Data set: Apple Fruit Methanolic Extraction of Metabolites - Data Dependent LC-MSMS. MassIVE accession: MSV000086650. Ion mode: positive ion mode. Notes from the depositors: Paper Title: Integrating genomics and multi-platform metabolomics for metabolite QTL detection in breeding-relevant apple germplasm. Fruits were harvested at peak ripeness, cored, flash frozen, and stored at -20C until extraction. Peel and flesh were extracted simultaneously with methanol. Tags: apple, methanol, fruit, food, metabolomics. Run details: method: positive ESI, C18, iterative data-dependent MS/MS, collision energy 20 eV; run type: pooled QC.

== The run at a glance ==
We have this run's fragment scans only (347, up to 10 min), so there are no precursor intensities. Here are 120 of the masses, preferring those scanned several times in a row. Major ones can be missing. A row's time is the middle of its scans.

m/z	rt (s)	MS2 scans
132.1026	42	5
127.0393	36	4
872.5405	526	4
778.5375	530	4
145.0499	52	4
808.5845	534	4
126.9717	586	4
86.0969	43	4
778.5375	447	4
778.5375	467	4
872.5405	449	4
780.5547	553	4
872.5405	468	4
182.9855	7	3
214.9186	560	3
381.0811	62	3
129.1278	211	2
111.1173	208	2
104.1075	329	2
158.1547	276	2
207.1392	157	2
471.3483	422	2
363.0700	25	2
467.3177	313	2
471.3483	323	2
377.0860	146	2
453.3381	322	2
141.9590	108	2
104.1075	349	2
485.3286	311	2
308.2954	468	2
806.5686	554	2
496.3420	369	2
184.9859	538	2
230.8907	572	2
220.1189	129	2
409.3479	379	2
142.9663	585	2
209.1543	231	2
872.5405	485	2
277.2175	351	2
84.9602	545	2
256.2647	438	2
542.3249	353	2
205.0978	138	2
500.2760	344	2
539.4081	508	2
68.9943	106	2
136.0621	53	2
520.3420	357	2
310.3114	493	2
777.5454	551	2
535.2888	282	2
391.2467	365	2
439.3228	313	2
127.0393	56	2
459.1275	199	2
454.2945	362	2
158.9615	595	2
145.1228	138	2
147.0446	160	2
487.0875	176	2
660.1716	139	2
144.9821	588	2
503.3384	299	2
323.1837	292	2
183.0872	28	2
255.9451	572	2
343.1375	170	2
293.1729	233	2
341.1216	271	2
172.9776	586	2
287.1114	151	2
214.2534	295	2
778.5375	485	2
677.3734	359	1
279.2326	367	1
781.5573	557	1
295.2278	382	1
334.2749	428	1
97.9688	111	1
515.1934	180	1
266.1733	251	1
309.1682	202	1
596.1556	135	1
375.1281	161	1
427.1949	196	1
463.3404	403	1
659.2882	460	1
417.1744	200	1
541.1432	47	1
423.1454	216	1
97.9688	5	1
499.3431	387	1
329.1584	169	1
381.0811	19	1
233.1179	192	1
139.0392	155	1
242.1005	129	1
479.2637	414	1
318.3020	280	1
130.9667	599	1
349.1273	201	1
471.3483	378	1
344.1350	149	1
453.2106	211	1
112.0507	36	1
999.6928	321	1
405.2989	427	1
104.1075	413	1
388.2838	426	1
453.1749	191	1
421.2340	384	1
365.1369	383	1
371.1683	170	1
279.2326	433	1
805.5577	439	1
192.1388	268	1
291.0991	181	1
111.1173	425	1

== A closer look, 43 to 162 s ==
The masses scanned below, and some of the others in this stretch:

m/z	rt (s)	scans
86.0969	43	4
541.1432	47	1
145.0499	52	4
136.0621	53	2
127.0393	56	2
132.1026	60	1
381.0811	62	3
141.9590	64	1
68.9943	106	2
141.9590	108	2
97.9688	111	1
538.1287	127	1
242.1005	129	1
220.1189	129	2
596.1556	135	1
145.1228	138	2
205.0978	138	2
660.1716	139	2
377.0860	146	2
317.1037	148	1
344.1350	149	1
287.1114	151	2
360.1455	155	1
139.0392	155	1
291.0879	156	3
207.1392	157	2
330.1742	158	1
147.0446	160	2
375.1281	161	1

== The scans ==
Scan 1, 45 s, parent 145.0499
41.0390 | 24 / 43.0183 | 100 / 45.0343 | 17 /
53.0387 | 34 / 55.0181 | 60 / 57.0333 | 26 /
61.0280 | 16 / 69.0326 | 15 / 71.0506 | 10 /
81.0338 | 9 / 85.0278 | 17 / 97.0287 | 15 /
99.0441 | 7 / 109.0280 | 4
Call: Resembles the [M+H]+ spectrum of Maltol (Cc1occc(=O)c1O, m/z 127.0390); the precursor differs by +H2O. 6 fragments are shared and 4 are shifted. Ion formula C6H9O4+. The scaffold is a hypothesis.
Peaks:
  m/z 97.0287 C5H5O2+
  m/z 61.0280 C2H5O2+
  m/z 55.0181 C3H3O+
  m/z 53.0387 C4H5+
  m/z 43.0183 C2H3O+
  m/z 41.0390 C3H5+

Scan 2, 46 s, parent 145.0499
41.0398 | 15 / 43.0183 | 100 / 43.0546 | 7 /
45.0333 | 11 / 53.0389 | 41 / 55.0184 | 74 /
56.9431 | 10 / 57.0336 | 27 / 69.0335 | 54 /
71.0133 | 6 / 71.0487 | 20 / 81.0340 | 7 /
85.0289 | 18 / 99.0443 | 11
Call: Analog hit: 1,6-anhydro-b-glucose | OC1C2COC(O2)C(O)C1O | [M+H]+ | delta -18.0106 | -H2O. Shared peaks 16, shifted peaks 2. Ion formula C6H9O4+. The scaffold is a hypothesis.
Peaks:
  m/z 99.0443 C5H7O2+
  m/z 85.0289 C4H5O2+
  m/z 81.0340 C5H5O+
  m/z 71.0487 C4H7O+
  m/z 69.0335 C4H5O+
  m/z 57.0336 C3H5O+
  m/z 55.0184 C3H3O+
  m/z 53.0389 C4H5+
  m/z 45.0333 C2H5O+
  m/z 43.0546 C3H7+
  m/z 43.0183 C2H3O+

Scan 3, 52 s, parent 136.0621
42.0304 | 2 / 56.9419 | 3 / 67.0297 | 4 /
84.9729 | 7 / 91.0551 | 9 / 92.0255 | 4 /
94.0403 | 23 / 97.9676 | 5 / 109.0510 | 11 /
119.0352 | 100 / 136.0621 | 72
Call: Composition C5H6N5+; not identified further. Class: Imidazopyrimidines.
Peaks:
  m/z 136.0621 C5H6N5+ (precursor)
  m/z 119.0352 C5H3N4+
  m/z 109.0510 C4H5N4+
  m/z 94.0403 C4H4N3+
  m/z 92.0255 C4H2N3+
  m/z 67.0297 C3H3N2+

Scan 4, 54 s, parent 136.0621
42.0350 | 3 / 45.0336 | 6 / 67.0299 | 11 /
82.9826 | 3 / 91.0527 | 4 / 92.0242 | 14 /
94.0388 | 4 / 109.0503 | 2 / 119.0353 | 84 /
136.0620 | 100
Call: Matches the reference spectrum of Adenine. Formula C5H5N5, ion [M+H]+, structure Nc1ncnc2[nH]cnc12.
Peaks:
  m/z 136.0620 C5H6N5+ (precursor)
  m/z 119.0353 C5H3N4+
  m/z 109.0503 C4H5N4+
  m/z 92.0242 C4H2N3+
  m/z 67.0299 C3H3N2+

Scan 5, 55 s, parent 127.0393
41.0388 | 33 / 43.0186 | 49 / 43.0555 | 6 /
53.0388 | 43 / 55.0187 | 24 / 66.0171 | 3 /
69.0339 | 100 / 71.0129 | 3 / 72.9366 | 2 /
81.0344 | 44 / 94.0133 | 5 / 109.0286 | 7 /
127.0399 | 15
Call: Composition C6H7O3+; not identified further.
Peaks:
  m/z 127.0399 C6H7O3+ (precursor)
  m/z 109.0286 C6H5O2+
  m/z 81.0344 C5H5O+
  m/z 69.0339 C4H5O+
  m/z 55.0187 C3H3O+
  m/z 53.0388 C4H5+
  m/z 43.0186 C2H3O+
  m/z 41.0388 C3H5+

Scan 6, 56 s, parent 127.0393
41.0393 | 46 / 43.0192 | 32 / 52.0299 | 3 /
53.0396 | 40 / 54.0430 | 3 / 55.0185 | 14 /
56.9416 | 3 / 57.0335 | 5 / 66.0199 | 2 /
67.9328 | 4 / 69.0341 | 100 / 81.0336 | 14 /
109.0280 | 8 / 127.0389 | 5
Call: Composition C6H7O3+; not identified further.
Peaks:
  m/z 127.0389 C6H7O3+ (precursor)
  m/z 109.0280 C6H5O2+
  m/z 81.0336 C5H5O+
  m/z 69.0341 C4H5O+
  m/z 57.0335 C3H5O+
  m/z 55.0185 C3H3O+
  m/z 53.0396 C4H5+
  m/z 41.0393 C3H5+

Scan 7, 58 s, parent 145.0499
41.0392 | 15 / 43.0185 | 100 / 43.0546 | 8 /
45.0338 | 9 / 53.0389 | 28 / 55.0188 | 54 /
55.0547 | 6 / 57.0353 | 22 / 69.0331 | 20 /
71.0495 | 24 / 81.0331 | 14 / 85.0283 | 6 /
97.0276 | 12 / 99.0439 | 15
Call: Composition C6H9O4+; not identified further.
Peaks:
  m/z 99.0439 C5H7O2+
  m/z 85.0283 C4H5O2+
  m/z 81.0331 C5H5O+
  m/z 71.0495 C4H7O+
  m/z 69.0331 C4H5O+
  m/z 55.0547 C4H7+
  m/z 55.0188 C3H3O+
  m/z 53.0389 C4H5+
  m/z 45.0338 C2H5O+
  m/z 43.0546 C3H7+
  m/z 43.0185 C2H3O+
  m/z 41.0392 C3H5+

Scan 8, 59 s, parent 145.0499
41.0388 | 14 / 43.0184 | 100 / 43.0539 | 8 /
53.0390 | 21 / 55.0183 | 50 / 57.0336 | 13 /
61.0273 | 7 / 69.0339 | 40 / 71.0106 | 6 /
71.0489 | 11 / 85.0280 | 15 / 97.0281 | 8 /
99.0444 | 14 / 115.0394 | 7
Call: Composition C6H9O4+; not identified further.
Peaks:
  m/z 115.0394 C5H7O3+
  m/z 99.0444 C5H7O2+
  m/z 97.0281 C5H5O2+
  m/z 85.0280 C4H5O2+
  m/z 71.0489 C4H7O+
  m/z 69.0339 C4H5O+
  m/z 57.0336 C3H5O+
  m/z 55.0183 C3H3O+
  m/z 53.0390 C4H5+
  m/z 43.0539 C3H7+
  m/z 43.0184 C2H3O+
  m/z 41.0388 C3H5+

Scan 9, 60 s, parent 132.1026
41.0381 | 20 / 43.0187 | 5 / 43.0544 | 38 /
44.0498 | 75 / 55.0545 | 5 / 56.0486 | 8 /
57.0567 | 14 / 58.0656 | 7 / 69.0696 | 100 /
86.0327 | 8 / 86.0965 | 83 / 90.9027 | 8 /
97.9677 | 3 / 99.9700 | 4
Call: [M+H]+ of C6H13NO2. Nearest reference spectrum Isoleucine, CCC(C)C(N)C(=O)O; the fit is partial, so an isomer is as likely.
Peaks:
  m/z 86.0965 C5H12N+
  m/z 69.0696 C5H9+
  m/z 58.0656 C3H8N+
  m/z 56.0486 C3H6N+
  m/z 55.0545 C4H7+
  m/z 44.0498 C2H6N+
  m/z 41.0381 C3H5+

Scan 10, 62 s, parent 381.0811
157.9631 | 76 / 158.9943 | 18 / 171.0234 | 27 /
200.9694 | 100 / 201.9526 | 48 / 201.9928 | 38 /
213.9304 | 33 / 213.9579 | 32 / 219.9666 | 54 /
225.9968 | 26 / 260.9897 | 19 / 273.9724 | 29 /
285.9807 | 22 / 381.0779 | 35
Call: Reads as inorganic or metal-containing ion.

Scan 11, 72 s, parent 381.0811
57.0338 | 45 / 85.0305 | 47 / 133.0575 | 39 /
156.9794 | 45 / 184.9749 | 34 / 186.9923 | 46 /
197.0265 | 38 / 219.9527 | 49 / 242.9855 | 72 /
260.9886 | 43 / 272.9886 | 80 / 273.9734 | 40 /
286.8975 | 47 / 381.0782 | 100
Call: Reads as inorganic or metal-containing ion.

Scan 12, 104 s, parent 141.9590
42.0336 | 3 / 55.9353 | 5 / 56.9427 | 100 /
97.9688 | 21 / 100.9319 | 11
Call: Reads as inorganic or metal-containing ion.

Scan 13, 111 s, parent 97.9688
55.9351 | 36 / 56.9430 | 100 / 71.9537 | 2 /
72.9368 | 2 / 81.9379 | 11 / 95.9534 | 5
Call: Reads as inorganic or metal-containing ion.

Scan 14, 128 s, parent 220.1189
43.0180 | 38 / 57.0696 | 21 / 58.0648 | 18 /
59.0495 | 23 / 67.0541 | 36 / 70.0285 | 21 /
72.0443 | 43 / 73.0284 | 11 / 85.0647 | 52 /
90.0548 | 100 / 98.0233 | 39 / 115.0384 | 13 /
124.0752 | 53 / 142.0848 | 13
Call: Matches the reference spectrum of pantothenic acid. Formula C9H17NO5, ion [M+H]+, structure CC(C)(CO)C(O)C(=O)NCCC(=O)O.
Peaks:
  m/z 124.0752 C7H10NO+
  m/z 98.0233 C4H4NO2+
  m/z 90.0548 C3H8NO2+
  m/z 85.0647 C5H9O+
  m/z 73.0284 C3H5O2+
  m/z 72.0443 C3H6NO+
  m/z 70.0285 C3H4NO+
  m/z 67.0541 C5H7+
  m/z 59.0495 C3H7O+
  m/z 57.0696 C4H9+
  m/z 43.0180 C2H3O+

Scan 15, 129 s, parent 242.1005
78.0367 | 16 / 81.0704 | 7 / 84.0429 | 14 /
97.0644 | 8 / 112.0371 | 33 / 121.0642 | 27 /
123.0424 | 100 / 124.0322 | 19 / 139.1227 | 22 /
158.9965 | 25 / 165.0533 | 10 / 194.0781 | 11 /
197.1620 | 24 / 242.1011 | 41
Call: Appears at about the same time as scan 14, and together they fit one molecule, C9H17NO5, as [M+H]+ there and [M+Na]+ here. Tentatively pantothenic acid, CC(C)(CO)C(O)C(=O)NCCC(=O)O or a related isomer (C9H17NO5, [M+Na]+).
Ranked candidates for C9H17NO5 [M+Na]+:
  pantothenic acid, CC(C)(CO)C(O)C(=O)NCCC(=O)O 0.34
  not listed 0.66
Peaks:
  m/z 242.1011 C9H17NNaO5+ (precursor)
  m/z 165.0533 C7H10NaO3+
  m/z 123.0424 C5H8NaO2+
  m/z 121.0642 C8H9O+
  m/z 112.0371 C3H7NNaO2+
  m/z 97.0644 C6H9O+
  m/z 84.0429 C2H7NNaO+
  m/z 81.0704 C6H9+

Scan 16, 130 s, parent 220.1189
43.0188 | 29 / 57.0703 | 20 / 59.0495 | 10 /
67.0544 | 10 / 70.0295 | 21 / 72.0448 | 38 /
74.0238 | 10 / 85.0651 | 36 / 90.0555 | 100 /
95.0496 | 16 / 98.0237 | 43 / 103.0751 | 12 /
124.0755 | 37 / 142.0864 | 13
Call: Putatively pantothenic acid (C9H17NO5, [M+H]+): CC(C)(CO)C(O)C(=O)NCCC(=O)O. Belongs to Organooxygen compounds.
Peaks:
  m/z 142.0864 C7H12NO2+
  m/z 124.0755 C7H10NO+
  m/z 103.0751 C5H11O2+ (piece *C(O)C(C)(C)CO)
  m/z 98.0237 C4H4NO2+
  m/z 95.0496 C6H7O+
  m/z 90.0555 C3H8NO2+
  m/z 85.0651 C5H9O+
  m/z 74.0238 C2H4NO2+
  m/z 72.0448 C3H6NO+
  m/z 70.0295 C3H4NO+
  m/z 67.0544 C5H7+
  m/z 59.0495 C3H7O+
  m/z 57.0703 C4H9+
  m/z 43.0188 C2H3O+

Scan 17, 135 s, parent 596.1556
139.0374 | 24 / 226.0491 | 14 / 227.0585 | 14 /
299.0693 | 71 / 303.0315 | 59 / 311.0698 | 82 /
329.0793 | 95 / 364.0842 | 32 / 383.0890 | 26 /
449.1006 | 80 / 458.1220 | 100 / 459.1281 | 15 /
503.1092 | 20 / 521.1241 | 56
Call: Neutral losses: C2H5NO2 to 521.1241. Formula: undetermined. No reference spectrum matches.

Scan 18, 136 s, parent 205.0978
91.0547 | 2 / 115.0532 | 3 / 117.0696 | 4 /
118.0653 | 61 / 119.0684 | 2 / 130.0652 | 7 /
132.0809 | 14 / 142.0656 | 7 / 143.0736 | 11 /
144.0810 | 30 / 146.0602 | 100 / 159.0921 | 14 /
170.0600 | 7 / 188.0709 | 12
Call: Neutral formula C11H12N2O2 ([M+H]+); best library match Tryptophan, SMILES NC(Cc1c[nH]c2ccccc12)C(=O)O. Compound class: Indoles and derivatives.
Peaks:
  m/z 188.0709 C11H10NO2+
  m/z 170.0600 C11H8NO+
  m/z 159.0921 C10H11N2+ tryptophan immonium
  m/z 146.0602 C9H8NO+
  m/z 144.0810 C10H10N+
  m/z 143.0736 C10H9N+•
  m/z 142.0656 C10H8N+
  m/z 132.0809 C9H10N+ (piece *Cc1c[nH]c2ccccc12)
  m/z 130.0652 C9H8N+ indolylmethyl (quinolinium)
  m/z 118.0653 C8H8N+ (piece *c1c[nH]c2ccccc12)
  m/z 117.0696 C9H9+
  m/z 91.0547 C7H7+

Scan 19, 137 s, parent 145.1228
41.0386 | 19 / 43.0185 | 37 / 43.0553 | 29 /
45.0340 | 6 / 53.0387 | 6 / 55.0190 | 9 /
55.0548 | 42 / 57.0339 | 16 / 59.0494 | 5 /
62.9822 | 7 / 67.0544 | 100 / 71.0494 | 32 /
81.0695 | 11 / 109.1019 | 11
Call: Composition C8H17O2+; not identified further.
Peaks:
  m/z 109.1019 C8H13+
  m/z 81.0695 C6H9+
  m/z 71.0494 C4H7O+
  m/z 67.0544 C5H7+
  m/z 59.0494 C3H7O+
  m/z 57.0339 C3H5O+
  m/z 55.0548 C4H7+
  m/z 53.0387 C4H5+
  m/z 45.0340 C2H5O+
  m/z 43.0553 C3H7+
  m/z 43.0185 C2H3O+
  m/z 41.0386 C3H5+

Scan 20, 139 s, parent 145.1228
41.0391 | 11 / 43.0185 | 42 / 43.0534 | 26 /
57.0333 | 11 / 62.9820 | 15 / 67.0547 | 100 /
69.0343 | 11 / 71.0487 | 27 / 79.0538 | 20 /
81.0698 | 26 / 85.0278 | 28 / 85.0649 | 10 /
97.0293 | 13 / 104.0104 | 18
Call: Ion C8H17O2+, likely [M+H]+ of C8H16O2; structure open.
Peaks:
  m/z 85.0649 C5H9O+
  m/z 81.0698 C6H9+
  m/z 79.0538 C6H7+
  m/z 71.0487 C4H7O+
  m/z 69.0343 C4H5O+
  m/z 67.0547 C5H7+
  m/z 57.0333 C3H5O+
  m/z 43.0534 C3H7+
  m/z 43.0185 C2H3O+
  m/z 41.0391 C3H5+

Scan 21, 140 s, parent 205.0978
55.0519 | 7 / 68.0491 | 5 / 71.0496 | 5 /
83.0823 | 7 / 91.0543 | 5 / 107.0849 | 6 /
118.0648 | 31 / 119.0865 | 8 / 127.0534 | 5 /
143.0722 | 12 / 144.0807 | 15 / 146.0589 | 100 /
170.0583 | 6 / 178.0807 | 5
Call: Composition C11H13N2O2+; not identified further. This scan alone may not settle the call.

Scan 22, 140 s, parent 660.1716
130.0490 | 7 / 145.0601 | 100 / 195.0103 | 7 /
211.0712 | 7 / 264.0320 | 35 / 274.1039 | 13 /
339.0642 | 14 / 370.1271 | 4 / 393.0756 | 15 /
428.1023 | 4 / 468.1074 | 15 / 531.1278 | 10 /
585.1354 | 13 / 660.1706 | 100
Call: Best ion formula, uncertain: C26H34N3O15S+.

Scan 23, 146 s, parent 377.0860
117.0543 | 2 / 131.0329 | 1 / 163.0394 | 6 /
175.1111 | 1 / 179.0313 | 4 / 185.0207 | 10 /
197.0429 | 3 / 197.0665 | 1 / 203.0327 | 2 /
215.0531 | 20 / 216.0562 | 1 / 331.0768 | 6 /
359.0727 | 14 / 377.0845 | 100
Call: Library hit: Chlorogenic Acid; C16H18O9; [M+Na]+; O=C(C=Cc1ccc(O)c(O)c1)OC1CC(O)(C(=O)O)CC(O)C1O.
Peaks:
  m/z 377.0845 C16H18NaO9+ (precursor)
  m/z 359.0727 C16H16NaO8+
  m/z 215.0531 C7H12NaO6+
  m/z 197.0429 C7H10NaO5+
  m/z 185.0207 C9H6NaO3+
  m/z 179.0313 C7H8NaO4+
  m/z 163.0394 C9H7O3+ caffeoyl acylium

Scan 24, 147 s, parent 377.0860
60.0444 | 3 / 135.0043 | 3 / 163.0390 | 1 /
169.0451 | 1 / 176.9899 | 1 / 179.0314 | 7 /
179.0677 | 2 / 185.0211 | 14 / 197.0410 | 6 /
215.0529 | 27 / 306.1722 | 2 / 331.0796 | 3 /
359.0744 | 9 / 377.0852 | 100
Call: [M+Na]+ of Chlorogenic Acid (C16H18O9); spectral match. O=C(C=Cc1ccc(O)c(O)c1)OC1CC(O)(C(=O)O)CC(O)C1O. (Organic oxygen compounds > Organooxygen compounds).
Peaks:
  m/z 377.0852 C16H18NaO9+ (precursor)
  m/z 359.0744 C16H16NaO8+
  m/z 215.0529 C7H12NaO6+
  m/z 185.0211 C9H6NaO3+
  m/z 179.0314 C7H8NaO4+
  m/z 163.0390 C9H7O3+ caffeoyl acylium

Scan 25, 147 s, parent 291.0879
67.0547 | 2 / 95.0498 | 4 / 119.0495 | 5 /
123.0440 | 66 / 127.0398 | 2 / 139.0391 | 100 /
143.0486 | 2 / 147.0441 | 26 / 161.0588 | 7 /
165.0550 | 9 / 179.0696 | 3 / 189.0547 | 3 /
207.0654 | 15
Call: Level 2: epicatechin | C15H14O6 | [M+H]+ | O1c2cc(O)cc(O)c2CC(O)C1c1ccc(O)c(O)c1 The spectrum does not separate it from 3`,4,4`,5,7-Pentahydroxyflavan (Oc1cc(O)c2c(c1)OC(c1ccc(O)c(O)c1)CC2O). Belongs to Phenylpropanoids and polyketides / Flavonoids.
Peaks:
  m/z 207.0654 C11H11O4+
  m/z 189.0547 C11H9O3+
  m/z 165.0550 C9H9O3+
  m/z 147.0441 C9H7O2+
  m/z 143.0486 C10H7O+
  m/z 139.0391 C7H7O3+
  m/z 127.0398 C6H7O3+
  m/z 123.0440 C7H7O2+
  m/z 119.0495 C8H7O+
  m/z 95.0498 C6H7O+

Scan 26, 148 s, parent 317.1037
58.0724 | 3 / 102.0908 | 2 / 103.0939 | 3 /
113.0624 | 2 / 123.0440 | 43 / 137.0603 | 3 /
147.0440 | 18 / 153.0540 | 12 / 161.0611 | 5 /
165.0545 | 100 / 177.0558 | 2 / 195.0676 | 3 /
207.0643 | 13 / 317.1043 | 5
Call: Ion C17H17O6+, likely [M+H]+ of C17H16O6; structure open.
Peaks:
  m/z 317.1043 C17H17O6+ (precursor)
  m/z 165.0545 C9H9O3+
  m/z 161.0611 C10H9O2+
  m/z 147.0440 C9H7O2+
  m/z 123.0440 C7H7O2+

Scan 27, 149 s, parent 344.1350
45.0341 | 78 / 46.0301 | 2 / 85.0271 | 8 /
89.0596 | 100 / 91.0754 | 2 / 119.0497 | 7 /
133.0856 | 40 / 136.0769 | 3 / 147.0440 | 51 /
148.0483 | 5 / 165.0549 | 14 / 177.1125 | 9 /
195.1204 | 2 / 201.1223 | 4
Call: Likely O=C(O)C=Cc1ccc(OC2OC(CO)C(O)C(O)C2O)cc1 or a close isomer (C15H18O8, [M+NH4]+).
Ranked candidates for C15H18O8 [M+NH4]+:
  O=C(O)C=Cc1ccc(OC2OC(CO)C(O)C(O)C2O)cc1 0.36
  O=C(C=Cc1ccccc1O)OC1OC(CO)C(O)C(O)C1O 0.10
  Coumaroyl Hexoside, O=C(C=Cc1ccc(O)cc1)OC1OC(CO)C(O)C(O)C1O 0.06
  not listed 0.48
Peaks:
  m/z 177.1125 C8H17O4+
  m/z 165.0549 C9H9O3+
  m/z 147.0440 C9H7O2+
  m/z 133.0856 C6H13O3+
  m/z 119.0497 C8H7O+
  m/z 89.0596 C4H9O2+
  m/z 45.0341 C2H5O+

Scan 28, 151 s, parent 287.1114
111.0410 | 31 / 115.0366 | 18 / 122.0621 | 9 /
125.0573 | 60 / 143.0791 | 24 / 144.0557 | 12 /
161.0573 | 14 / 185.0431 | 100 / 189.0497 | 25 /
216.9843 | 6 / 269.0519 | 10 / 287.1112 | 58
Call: Best ion formula, uncertain: C11H20NaO7+.
Ranked candidates for C11H20O7 [M+Na]+:
  CCCCC(=O)OC1(CO)OC(CO)C(O)C1O 0.11
  CC(C)CC(=O)OC1OC(CO)C(O)C(O)C1O 0.03
  not listed 0.86
Peaks:
  m/z 287.1112 C11H20NaO7+ (precursor)
  m/z 185.0431 C6H10NaO5+
  m/z 125.0573 C5H10NaO2+
  m/z 115.0366 C3H8NaO3+
  m/z 111.0410 C4H8NaO2+

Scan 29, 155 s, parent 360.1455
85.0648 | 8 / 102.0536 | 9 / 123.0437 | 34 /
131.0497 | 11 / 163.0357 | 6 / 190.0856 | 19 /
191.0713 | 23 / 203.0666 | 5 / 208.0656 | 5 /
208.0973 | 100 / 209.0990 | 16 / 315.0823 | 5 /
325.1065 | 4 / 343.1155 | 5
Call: Ion C19H22NO6+, likely [M+H]+ of C19H21NO6; structure open. Class: Flavonoids.
Ranked candidates for C19H21NO6 [M+H]+:
  Oc1ccc(C2Oc3cc(O)c(C4CCCN4)c(O)c3CC2O)cc1O (in silico) 0.12
  Oc1ccc(C2Oc3c(c(O)cc(O)c3C3CCCN3)CC2O)cc1O (in silico) 0.03
  not listed 0.85
Peaks:
  m/z 325.1065 C19H17O5+
  m/z 208.0973 C11H14NO3+
  m/z 191.0713 C11H11O3+
  m/z 131.0497 C9H7O+
  m/z 123.0437 C7H7O2+
  m/z 85.0648 C5H9O+

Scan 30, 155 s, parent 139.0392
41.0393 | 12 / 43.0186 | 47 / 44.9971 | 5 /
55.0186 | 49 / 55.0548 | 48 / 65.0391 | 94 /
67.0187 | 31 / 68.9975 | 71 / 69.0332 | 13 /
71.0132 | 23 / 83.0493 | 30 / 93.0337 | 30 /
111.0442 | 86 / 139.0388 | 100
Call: Composition C7H7O3+; not identified further. May be an in-source fragment.
Peaks:
  m/z 139.0388 C7H7O3+ (precursor)
  m/z 111.0442 C6H7O2+
  m/z 93.0337 C6H5O+
  m/z 83.0493 C5H7O+
  m/z 71.0132 C3H3O2+
  m/z 69.0332 C4H5O+
  m/z 68.9975 C3HO2+
  m/z 67.0187 C4H3O+
  m/z 65.0391 C5H5+
  m/z 55.0548 C4H7+
  m/z 55.0186 C3H3O+
  m/z 44.9971 CHO2+
  m/z 43.0186 C2H3O+
  m/z 41.0393 C3H5+

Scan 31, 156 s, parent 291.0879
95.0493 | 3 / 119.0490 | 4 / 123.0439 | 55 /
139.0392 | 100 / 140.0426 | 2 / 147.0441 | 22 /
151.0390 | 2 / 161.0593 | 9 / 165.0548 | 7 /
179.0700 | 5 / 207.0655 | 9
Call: Neutral formula C15H14O6 ([M+H]+); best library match epicatechin, SMILES Oc1cc(O)c2c(c1)OC(c1ccc(O)c(O)c1)C(O)C2. The isomer 3`,4,4`,5,7-Pentahydroxyflavan (Oc1cc(O)c2c(c1)OC(c1ccc(O)c(O)c1)CC2O) fits about as well. Belongs to Flavonoids.
Peaks:
  m/z 207.0655 C11H11O4+
  m/z 179.0700 C10H11O3+
  m/z 165.0548 C9H9O3+
  m/z 161.0593 C10H9O2+
  m/z 151.0390 C8H7O3+
  m/z 147.0441 C9H7O2+
  m/z 139.0392 C7H7O3+
  m/z 123.0439 C7H7O2+
  m/z 119.0490 C8H7O+
  m/z 95.0493 C6H7O+

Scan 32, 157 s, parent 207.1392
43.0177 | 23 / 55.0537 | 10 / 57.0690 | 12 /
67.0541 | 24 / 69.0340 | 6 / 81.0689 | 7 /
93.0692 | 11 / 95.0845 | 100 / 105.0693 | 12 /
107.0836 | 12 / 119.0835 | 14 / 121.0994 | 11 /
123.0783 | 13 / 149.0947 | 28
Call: Composition C13H19O2+; not identified further. This scan alone may not settle the call.

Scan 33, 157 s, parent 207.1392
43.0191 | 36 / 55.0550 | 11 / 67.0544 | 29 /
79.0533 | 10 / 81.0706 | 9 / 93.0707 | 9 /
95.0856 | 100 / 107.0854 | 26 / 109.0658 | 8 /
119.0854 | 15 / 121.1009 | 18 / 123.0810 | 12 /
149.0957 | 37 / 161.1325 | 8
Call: Composition C13H19O2+; not identified further.
Peaks:
  m/z 161.1325 C12H17+
  m/z 149.0957 C10H13O+
  m/z 123.0810 C8H11O+
  m/z 121.1009 C9H13+
  m/z 119.0854 C9H11+
  m/z 109.0658 C7H9O+
  m/z 107.0854 C8H11+
  m/z 95.0856 C7H11+
  m/z 93.0707 C7H9+
  m/z 81.0706 C6H9+
  m/z 67.0544 C5H7+
  m/z 55.0550 C4H7+

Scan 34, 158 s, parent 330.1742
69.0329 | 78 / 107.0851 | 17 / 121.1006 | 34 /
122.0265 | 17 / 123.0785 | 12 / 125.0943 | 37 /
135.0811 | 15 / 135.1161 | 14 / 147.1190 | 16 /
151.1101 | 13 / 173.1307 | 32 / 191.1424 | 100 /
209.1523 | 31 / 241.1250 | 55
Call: Best ion formula, uncertain: C16H28NO4S+. This scan alone may not settle the call.

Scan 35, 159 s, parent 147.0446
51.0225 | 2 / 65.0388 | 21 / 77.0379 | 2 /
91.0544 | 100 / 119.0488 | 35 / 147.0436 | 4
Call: Composition C9H7O2+; not identified further.
Peaks:
  m/z 147.0436 C9H7O2+ (precursor)
  m/z 119.0488 C8H7O+
  m/z 91.0544 C7H7+
  m/z 65.0388 C5H5+

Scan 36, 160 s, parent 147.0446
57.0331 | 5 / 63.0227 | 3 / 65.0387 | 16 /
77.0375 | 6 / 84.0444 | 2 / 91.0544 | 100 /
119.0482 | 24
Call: Composition C9H7O2+; not identified further.
Peaks:
  m/z 91.0544 C7H7+
  m/z 65.0387 C5H5+

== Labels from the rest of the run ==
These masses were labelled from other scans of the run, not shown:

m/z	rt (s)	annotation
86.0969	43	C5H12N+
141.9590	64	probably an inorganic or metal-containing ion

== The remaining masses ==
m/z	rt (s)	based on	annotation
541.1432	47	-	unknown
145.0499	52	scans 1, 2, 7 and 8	C6H9O4+
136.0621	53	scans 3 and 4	putatively Adenine, C5H5N5 [M+H]+
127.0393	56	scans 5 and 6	C6H7O3+
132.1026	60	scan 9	tentatively Isoleucine or an isomer, C6H13NO2 [M+H]+
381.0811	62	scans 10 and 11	probably an inorganic or metal-containing ion
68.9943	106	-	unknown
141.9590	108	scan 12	probably an inorganic or metal-containing ion
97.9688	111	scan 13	probably an inorganic or metal-containing ion
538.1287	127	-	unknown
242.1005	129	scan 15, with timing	probably [M+Na]+ of the molecule that gives 220.1189 (putatively pantothenic acid)
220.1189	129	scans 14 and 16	putatively pantothenic acid, C9H17NO5 [M+H]+
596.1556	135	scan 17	unknown
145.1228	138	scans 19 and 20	probably C8H16O2 [M+H]+
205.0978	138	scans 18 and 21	putatively Tryptophan, C11H12N2O2 [M+H]+
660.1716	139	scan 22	tentatively C26H34N3O15S+
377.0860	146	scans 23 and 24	putatively Chlorogenic Acid, C16H18O9 [M+Na]+
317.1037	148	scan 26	probably C17H16O6 [M+H]+
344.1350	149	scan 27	likely O=C(O)C=Cc1ccc(OC2OC(CO)C(O)C(O)C2O)cc1 or an isomer, C15H18O8 [M+NH4]+
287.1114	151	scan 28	tentatively C11H20NaO7+
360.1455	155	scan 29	probably C19H21NO6 [M+H]+
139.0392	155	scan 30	C7H7O3+
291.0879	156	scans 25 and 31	putatively epicatechin or an isomer, C15H14O6 [M+H]+
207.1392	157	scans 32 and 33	probably C13H19O2+
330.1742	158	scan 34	tentatively C16H28NO4S+
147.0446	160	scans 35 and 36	C9H7O2+
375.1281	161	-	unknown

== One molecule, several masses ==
- At 129 s, 2 masses probably come from one molecule, putatively pantothenic acid (C9H17NO5): 220.1189 [M+H]+ and 242.1005 [M+Na]+.